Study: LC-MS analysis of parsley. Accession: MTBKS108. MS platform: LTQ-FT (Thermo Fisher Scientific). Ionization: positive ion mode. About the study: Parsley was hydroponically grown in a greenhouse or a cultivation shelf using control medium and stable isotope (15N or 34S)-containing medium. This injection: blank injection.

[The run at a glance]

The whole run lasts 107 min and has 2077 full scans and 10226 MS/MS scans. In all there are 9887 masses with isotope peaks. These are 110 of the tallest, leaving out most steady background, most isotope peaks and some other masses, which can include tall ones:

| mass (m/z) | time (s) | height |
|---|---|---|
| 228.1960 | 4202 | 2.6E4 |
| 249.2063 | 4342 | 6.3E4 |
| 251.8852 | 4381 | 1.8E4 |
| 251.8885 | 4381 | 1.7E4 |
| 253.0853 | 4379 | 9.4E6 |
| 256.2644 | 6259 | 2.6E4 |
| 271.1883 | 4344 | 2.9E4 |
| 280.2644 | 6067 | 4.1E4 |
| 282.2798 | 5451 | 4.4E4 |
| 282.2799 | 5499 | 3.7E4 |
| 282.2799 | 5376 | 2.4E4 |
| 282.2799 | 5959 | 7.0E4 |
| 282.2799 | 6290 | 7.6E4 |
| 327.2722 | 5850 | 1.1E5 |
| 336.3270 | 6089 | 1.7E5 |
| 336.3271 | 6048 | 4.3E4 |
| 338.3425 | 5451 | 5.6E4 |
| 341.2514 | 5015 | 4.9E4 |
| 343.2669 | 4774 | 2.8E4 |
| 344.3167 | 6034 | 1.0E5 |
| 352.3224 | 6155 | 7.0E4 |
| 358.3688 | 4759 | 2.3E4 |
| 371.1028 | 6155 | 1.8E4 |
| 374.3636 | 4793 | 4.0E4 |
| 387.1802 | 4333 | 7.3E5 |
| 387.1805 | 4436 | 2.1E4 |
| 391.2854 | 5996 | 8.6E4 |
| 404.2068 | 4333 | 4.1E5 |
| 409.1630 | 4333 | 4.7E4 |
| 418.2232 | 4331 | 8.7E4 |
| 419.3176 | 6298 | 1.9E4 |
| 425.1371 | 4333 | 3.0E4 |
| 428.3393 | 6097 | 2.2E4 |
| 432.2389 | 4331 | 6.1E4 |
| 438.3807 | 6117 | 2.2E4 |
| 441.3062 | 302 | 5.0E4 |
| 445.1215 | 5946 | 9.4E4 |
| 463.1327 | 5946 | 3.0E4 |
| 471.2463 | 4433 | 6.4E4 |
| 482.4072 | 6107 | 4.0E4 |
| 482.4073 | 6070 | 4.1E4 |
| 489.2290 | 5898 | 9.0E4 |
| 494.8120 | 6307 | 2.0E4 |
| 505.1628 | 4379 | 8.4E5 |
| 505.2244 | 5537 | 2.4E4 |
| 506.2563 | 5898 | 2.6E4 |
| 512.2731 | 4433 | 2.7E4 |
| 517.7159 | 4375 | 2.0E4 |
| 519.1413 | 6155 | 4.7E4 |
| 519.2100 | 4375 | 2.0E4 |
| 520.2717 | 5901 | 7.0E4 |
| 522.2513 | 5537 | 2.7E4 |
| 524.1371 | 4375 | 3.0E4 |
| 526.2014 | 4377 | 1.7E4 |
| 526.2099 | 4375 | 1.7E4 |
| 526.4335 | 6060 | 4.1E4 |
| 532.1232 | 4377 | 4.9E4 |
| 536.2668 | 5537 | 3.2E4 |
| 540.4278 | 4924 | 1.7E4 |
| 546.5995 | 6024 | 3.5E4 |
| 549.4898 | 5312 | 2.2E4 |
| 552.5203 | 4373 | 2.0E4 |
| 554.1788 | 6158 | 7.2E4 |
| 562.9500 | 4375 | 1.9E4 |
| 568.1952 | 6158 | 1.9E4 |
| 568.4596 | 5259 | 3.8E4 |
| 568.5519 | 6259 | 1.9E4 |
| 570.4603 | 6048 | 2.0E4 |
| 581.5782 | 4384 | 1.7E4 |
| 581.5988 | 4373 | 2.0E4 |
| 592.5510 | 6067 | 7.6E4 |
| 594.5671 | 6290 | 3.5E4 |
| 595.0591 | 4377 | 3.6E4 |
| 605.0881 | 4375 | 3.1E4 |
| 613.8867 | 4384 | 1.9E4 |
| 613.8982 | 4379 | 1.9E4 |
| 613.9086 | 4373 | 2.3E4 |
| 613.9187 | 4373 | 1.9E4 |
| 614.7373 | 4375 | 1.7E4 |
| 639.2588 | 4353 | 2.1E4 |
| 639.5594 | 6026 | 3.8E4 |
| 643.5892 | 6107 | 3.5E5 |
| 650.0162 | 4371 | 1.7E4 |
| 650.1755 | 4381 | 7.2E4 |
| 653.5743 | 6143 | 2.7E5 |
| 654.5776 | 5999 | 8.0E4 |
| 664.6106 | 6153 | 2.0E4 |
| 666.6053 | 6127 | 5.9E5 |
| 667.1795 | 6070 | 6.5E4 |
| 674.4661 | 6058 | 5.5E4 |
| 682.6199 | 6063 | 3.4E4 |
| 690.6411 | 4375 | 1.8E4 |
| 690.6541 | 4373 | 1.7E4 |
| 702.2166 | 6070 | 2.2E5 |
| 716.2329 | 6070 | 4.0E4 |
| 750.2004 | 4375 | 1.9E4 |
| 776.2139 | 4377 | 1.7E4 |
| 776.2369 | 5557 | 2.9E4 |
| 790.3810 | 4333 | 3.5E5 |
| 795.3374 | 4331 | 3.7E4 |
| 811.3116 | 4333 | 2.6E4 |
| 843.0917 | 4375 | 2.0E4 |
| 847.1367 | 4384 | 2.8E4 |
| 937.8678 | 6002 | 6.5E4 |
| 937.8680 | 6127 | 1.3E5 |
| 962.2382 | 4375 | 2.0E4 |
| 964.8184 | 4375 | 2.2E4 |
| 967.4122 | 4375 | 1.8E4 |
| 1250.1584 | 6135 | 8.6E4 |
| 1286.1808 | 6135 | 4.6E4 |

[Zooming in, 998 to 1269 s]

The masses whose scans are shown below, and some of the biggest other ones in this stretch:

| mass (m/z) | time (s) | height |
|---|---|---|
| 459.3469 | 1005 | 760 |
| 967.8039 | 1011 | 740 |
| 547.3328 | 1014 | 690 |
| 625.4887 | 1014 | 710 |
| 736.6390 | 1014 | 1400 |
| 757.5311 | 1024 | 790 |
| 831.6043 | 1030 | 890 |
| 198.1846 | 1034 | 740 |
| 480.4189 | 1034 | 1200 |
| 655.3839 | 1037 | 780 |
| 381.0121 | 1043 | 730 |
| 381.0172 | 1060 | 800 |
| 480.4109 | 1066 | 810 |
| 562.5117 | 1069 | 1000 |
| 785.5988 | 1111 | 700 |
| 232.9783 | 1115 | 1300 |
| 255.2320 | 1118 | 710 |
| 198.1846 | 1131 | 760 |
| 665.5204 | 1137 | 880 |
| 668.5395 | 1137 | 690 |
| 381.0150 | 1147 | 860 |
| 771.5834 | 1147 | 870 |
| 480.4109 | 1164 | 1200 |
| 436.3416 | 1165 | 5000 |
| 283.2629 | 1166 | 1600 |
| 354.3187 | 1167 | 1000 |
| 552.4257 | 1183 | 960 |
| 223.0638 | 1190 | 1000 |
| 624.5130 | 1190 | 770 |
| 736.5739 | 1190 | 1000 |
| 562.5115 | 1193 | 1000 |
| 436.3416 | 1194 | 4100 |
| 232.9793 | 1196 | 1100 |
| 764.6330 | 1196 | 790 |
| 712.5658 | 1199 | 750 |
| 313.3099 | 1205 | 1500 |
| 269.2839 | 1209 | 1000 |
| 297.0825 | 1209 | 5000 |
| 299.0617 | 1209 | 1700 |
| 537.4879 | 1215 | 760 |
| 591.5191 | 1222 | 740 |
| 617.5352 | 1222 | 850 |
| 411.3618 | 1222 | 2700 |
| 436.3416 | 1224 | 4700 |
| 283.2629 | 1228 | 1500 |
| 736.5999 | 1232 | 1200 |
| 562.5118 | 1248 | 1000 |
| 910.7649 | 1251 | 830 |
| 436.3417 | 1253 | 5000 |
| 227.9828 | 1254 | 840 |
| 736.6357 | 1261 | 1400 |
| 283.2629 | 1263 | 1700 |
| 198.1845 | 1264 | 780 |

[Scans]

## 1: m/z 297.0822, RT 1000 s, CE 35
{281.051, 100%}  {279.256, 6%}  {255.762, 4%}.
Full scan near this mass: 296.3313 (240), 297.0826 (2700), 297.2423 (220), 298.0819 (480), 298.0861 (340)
[M+Na]+ of C12H13F3N2O2; best candidate, uncertain: Fluzinamide, CNC(=O)N1CC(Oc2cccc(C(F)(F)F)c2)C1. (p = 0.61).
Fragment ions: 281.051 C11H9F3N2NaO2+

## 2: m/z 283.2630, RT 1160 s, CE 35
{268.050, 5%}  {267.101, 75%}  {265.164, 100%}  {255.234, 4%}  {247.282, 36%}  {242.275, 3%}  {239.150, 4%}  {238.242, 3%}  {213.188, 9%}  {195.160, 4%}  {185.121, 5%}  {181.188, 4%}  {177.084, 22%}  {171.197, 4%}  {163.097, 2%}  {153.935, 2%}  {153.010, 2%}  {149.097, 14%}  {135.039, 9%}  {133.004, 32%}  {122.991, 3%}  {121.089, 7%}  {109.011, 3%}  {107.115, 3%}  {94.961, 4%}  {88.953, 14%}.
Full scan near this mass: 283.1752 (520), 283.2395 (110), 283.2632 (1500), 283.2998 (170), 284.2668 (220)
Tentative composition C18H35O2+. Some main peaks are unassigned, so the spectrum may be mixed.

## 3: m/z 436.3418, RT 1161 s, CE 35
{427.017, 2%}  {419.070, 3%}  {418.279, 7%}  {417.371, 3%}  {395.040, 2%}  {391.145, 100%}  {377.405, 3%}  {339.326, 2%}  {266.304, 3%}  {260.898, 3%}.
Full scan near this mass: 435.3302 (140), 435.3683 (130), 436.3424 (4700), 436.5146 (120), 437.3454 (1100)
Tentative composition C26H46NO4+. Some main peaks are unassigned, so the spectrum may be mixed.

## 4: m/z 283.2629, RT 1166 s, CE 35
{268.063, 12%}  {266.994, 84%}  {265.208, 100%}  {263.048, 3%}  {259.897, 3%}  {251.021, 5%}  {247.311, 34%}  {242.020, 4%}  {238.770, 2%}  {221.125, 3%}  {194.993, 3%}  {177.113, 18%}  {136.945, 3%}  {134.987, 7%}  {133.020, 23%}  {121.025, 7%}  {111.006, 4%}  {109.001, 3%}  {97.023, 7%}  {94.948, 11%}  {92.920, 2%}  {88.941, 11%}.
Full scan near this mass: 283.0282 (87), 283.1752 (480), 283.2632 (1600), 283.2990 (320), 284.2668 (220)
Tentative composition C18H35O2+. Some main peaks are unassigned, so the spectrum may be mixed.

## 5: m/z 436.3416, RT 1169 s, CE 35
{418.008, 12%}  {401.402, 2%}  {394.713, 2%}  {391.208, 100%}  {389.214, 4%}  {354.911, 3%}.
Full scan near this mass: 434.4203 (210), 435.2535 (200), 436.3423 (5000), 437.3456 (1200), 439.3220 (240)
Tentative composition C26H46NO4+. Some main peaks are unassigned, so the spectrum may be mixed.

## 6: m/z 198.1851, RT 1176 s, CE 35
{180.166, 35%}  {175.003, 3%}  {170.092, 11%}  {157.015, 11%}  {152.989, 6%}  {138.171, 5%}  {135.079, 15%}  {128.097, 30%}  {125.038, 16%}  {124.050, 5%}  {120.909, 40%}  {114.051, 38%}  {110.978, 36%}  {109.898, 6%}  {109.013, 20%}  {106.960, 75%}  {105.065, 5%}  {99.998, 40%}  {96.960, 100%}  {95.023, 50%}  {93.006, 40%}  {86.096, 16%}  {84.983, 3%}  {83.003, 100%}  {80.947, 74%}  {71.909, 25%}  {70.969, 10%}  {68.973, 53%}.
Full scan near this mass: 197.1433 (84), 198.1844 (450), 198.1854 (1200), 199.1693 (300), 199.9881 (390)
Unassigned.

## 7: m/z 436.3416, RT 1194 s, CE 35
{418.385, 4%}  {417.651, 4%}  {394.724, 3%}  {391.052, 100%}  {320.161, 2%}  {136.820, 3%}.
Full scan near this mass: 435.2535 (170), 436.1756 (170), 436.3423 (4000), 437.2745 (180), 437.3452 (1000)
Tentative composition C26H46NO4+. Some main peaks are unassigned, so the spectrum may be mixed.

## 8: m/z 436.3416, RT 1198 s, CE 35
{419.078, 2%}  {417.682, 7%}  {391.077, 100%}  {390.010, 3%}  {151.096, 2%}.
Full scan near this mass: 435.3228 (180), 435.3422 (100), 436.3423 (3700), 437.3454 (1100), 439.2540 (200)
Tentative composition C26H46NO4+. Some main peaks are unassigned, so the spectrum may be mixed.

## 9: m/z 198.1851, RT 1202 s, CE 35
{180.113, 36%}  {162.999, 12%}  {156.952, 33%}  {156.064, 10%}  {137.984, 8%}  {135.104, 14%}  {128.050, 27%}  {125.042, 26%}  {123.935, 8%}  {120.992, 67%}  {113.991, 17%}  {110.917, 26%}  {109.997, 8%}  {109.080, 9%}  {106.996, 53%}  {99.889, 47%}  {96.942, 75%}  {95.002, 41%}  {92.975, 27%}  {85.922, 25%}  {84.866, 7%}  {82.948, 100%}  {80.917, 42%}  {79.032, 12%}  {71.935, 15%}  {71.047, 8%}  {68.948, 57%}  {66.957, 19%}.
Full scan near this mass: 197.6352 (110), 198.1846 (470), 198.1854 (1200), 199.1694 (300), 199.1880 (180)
Tentative composition C12H24NO+. Some main peaks are unassigned, so the spectrum may be mixed.

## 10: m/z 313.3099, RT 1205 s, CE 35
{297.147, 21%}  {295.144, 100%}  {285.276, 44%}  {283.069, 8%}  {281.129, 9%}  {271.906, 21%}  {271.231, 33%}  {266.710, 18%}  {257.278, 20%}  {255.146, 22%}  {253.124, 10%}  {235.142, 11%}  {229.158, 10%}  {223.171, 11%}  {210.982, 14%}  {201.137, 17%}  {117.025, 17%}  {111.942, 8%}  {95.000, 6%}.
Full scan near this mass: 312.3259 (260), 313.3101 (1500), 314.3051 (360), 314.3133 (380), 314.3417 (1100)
Tentative composition C20H41O2+. Some main peaks are unassigned, so the spectrum may be mixed.

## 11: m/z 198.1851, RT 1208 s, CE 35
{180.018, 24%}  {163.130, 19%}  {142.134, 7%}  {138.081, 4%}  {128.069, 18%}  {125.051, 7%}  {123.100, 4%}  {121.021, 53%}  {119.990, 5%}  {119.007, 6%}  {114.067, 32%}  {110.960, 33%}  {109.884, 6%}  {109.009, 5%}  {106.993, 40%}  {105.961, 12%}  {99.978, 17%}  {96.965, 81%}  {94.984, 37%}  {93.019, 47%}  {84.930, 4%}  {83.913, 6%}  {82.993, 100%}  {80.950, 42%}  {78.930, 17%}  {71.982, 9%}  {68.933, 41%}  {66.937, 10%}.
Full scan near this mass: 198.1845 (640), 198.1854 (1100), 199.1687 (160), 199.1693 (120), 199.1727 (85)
Tentative composition C12H24NO+. Some main peaks are unassigned, so the spectrum may be mixed.

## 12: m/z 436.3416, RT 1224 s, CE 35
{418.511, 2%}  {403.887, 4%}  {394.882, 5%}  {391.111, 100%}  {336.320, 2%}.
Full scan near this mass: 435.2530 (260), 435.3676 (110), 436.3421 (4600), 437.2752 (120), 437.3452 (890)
Tentative composition C26H46NO4+. Some main peaks are unassigned, so the spectrum may be mixed.

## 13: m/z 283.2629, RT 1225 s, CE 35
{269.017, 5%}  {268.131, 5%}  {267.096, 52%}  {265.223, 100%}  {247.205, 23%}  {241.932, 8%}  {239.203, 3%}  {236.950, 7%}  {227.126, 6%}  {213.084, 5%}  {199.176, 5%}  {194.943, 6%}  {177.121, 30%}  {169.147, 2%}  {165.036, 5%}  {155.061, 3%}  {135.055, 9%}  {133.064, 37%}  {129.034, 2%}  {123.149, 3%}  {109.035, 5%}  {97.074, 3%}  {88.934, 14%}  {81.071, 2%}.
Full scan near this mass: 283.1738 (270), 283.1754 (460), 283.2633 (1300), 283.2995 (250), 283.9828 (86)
Tentative composition C18H35O2+. Some main peaks are unassigned, so the spectrum may be mixed.

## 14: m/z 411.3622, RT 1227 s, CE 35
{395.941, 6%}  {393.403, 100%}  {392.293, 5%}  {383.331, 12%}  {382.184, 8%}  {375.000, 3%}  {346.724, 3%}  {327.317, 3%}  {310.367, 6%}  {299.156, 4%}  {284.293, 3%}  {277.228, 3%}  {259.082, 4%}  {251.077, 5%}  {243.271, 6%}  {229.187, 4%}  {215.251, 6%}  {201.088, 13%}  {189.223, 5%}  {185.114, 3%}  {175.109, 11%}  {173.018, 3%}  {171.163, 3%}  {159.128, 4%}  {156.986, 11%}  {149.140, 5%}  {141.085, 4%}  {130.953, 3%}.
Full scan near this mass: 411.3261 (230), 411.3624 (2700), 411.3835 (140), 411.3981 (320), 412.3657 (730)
Losses from the precursor: C2H4 to 383.331.

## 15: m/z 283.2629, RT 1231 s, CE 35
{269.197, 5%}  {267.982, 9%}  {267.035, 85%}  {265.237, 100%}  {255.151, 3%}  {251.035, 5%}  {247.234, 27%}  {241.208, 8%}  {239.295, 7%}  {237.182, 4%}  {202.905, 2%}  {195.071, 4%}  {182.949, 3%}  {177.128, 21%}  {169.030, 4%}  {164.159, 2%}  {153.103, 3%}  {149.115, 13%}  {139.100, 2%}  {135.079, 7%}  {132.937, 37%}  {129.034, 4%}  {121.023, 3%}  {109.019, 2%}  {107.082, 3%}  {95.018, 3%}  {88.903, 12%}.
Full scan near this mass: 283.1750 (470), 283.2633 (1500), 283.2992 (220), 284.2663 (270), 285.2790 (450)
Tentative composition C18H35O2+. Some main peaks are unassigned, so the spectrum may be mixed.

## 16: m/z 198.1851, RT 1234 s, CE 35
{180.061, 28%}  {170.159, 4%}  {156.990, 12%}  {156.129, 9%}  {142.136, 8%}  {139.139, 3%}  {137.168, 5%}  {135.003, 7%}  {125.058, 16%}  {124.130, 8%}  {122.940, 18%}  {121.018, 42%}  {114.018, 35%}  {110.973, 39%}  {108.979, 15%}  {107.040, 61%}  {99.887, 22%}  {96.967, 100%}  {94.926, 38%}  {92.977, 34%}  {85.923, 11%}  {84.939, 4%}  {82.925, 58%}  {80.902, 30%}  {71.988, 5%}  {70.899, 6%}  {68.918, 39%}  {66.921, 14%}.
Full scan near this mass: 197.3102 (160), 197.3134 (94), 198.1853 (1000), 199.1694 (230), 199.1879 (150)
Tentative composition C12H24NO+. Some main peaks are unassigned, so the spectrum may be mixed.

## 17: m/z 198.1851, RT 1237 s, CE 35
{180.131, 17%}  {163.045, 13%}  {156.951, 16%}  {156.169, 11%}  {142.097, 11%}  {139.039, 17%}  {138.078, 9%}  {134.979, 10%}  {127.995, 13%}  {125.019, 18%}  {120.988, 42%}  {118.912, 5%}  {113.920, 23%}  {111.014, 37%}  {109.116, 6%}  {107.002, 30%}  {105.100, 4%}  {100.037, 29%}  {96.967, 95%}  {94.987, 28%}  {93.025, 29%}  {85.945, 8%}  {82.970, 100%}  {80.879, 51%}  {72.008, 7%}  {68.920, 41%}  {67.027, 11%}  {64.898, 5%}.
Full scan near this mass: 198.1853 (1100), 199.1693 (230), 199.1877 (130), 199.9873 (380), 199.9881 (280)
Tentative composition C12H24NO+. Some main peaks are unassigned, so the spectrum may be mixed.

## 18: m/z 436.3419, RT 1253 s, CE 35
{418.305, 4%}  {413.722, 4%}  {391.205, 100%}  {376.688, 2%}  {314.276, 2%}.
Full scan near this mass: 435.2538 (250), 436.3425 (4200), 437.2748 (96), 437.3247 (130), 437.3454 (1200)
Tentative composition C26H46NO4+. Some main peaks are unassigned, so the spectrum may be mixed.

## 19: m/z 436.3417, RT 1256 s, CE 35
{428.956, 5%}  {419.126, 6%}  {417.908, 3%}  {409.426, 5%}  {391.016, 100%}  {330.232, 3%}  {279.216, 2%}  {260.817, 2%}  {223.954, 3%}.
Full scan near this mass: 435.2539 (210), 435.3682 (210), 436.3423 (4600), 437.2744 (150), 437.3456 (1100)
Tentative composition C26H46NO4+. Some main peaks are unassigned, so the spectrum may be mixed.

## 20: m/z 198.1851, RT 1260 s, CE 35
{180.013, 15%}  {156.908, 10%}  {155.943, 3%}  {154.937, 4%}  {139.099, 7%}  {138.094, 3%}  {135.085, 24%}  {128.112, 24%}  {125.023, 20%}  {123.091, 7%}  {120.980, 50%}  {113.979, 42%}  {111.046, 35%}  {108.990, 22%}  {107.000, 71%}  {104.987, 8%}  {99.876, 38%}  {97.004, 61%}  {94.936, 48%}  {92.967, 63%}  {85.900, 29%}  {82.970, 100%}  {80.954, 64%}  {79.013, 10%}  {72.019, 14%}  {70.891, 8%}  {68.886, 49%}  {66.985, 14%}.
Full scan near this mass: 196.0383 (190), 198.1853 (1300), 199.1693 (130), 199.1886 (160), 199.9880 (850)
Tentative composition C12H24NO+. Some main peaks are unassigned, so the spectrum may be mixed.

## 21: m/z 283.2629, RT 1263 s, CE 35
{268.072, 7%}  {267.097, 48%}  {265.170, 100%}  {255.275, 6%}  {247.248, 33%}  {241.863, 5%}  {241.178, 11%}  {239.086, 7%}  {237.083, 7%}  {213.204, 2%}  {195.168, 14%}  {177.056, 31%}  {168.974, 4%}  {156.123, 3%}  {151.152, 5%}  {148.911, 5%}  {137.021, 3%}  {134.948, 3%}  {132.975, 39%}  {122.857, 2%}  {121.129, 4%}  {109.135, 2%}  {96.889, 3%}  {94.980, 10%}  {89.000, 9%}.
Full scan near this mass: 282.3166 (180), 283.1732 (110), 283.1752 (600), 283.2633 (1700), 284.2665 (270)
Tentative composition C18H35O2+. Some main peaks are unassigned, so the spectrum may be mixed.

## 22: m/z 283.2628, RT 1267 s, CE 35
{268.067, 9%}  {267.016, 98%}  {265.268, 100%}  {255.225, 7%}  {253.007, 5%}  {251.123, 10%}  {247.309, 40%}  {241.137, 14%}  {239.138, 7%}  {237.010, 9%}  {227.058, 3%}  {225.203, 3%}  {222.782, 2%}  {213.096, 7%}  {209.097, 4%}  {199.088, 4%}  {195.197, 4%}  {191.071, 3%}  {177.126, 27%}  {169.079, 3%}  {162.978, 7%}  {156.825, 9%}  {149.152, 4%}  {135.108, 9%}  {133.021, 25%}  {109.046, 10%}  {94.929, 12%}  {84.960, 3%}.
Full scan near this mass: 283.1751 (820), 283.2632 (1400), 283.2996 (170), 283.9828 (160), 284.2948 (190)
Tentative composition C18H35O2+. Some main peaks are unassigned, so the spectrum may be mixed.

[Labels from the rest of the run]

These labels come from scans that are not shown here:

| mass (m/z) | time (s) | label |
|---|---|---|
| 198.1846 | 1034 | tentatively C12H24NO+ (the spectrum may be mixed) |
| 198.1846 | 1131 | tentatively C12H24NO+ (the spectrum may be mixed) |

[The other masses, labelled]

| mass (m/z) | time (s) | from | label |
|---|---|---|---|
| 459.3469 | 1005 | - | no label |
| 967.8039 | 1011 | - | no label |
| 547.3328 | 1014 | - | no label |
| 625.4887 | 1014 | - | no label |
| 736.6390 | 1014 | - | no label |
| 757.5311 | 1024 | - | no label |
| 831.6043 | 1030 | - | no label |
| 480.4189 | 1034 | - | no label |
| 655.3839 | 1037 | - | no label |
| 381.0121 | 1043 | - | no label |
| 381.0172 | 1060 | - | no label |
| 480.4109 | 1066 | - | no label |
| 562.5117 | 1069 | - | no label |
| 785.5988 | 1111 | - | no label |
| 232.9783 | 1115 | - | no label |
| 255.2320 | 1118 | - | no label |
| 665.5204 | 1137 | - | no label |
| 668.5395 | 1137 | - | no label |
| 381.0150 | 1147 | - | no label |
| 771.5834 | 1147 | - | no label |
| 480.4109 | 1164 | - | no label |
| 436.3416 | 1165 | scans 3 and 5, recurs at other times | tentatively C26H46NO4+ (the spectrum may be mixed) (perhaps background, or a peak's tail) |
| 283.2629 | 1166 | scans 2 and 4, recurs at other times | tentatively C18H35O2+ (the spectrum may be mixed) (perhaps background, or a peak's tail) |
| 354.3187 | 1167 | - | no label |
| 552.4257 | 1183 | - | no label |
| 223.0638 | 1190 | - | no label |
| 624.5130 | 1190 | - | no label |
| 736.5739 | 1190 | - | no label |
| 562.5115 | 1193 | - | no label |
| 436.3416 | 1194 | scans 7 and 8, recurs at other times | tentatively C26H46NO4+ (the spectrum may be mixed) (perhaps background, or a peak's tail) |
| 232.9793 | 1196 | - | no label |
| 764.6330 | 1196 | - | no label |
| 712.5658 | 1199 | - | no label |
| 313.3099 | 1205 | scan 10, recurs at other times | tentatively C20H41O2+ (the spectrum may be mixed) (perhaps background, or a peak's tail) |
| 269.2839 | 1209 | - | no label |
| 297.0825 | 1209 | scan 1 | tentatively Fluzinamide, C12H13F3N2O2 [M+Na]+ |
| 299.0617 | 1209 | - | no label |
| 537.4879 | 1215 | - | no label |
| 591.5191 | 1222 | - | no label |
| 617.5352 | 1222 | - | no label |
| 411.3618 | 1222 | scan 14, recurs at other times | no label (perhaps background, or a peak's tail) |
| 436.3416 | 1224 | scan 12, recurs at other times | tentatively C26H46NO4+ (the spectrum may be mixed) (perhaps background, or a peak's tail) |
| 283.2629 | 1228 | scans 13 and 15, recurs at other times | tentatively C18H35O2+ (the spectrum may be mixed) (perhaps background, or a peak's tail) |
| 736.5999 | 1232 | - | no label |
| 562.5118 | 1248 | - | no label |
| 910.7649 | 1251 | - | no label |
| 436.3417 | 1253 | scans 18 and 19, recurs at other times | tentatively C26H46NO4+ (the spectrum may be mixed) (perhaps background, or a peak's tail) |
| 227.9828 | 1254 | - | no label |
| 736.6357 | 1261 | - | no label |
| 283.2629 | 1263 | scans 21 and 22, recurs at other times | tentatively C18H35O2+ (the spectrum may be mixed) (perhaps background, or a peak's tail) |
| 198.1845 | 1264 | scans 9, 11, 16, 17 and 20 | tentatively C12H24NO+ (the spectrum may be mixed) |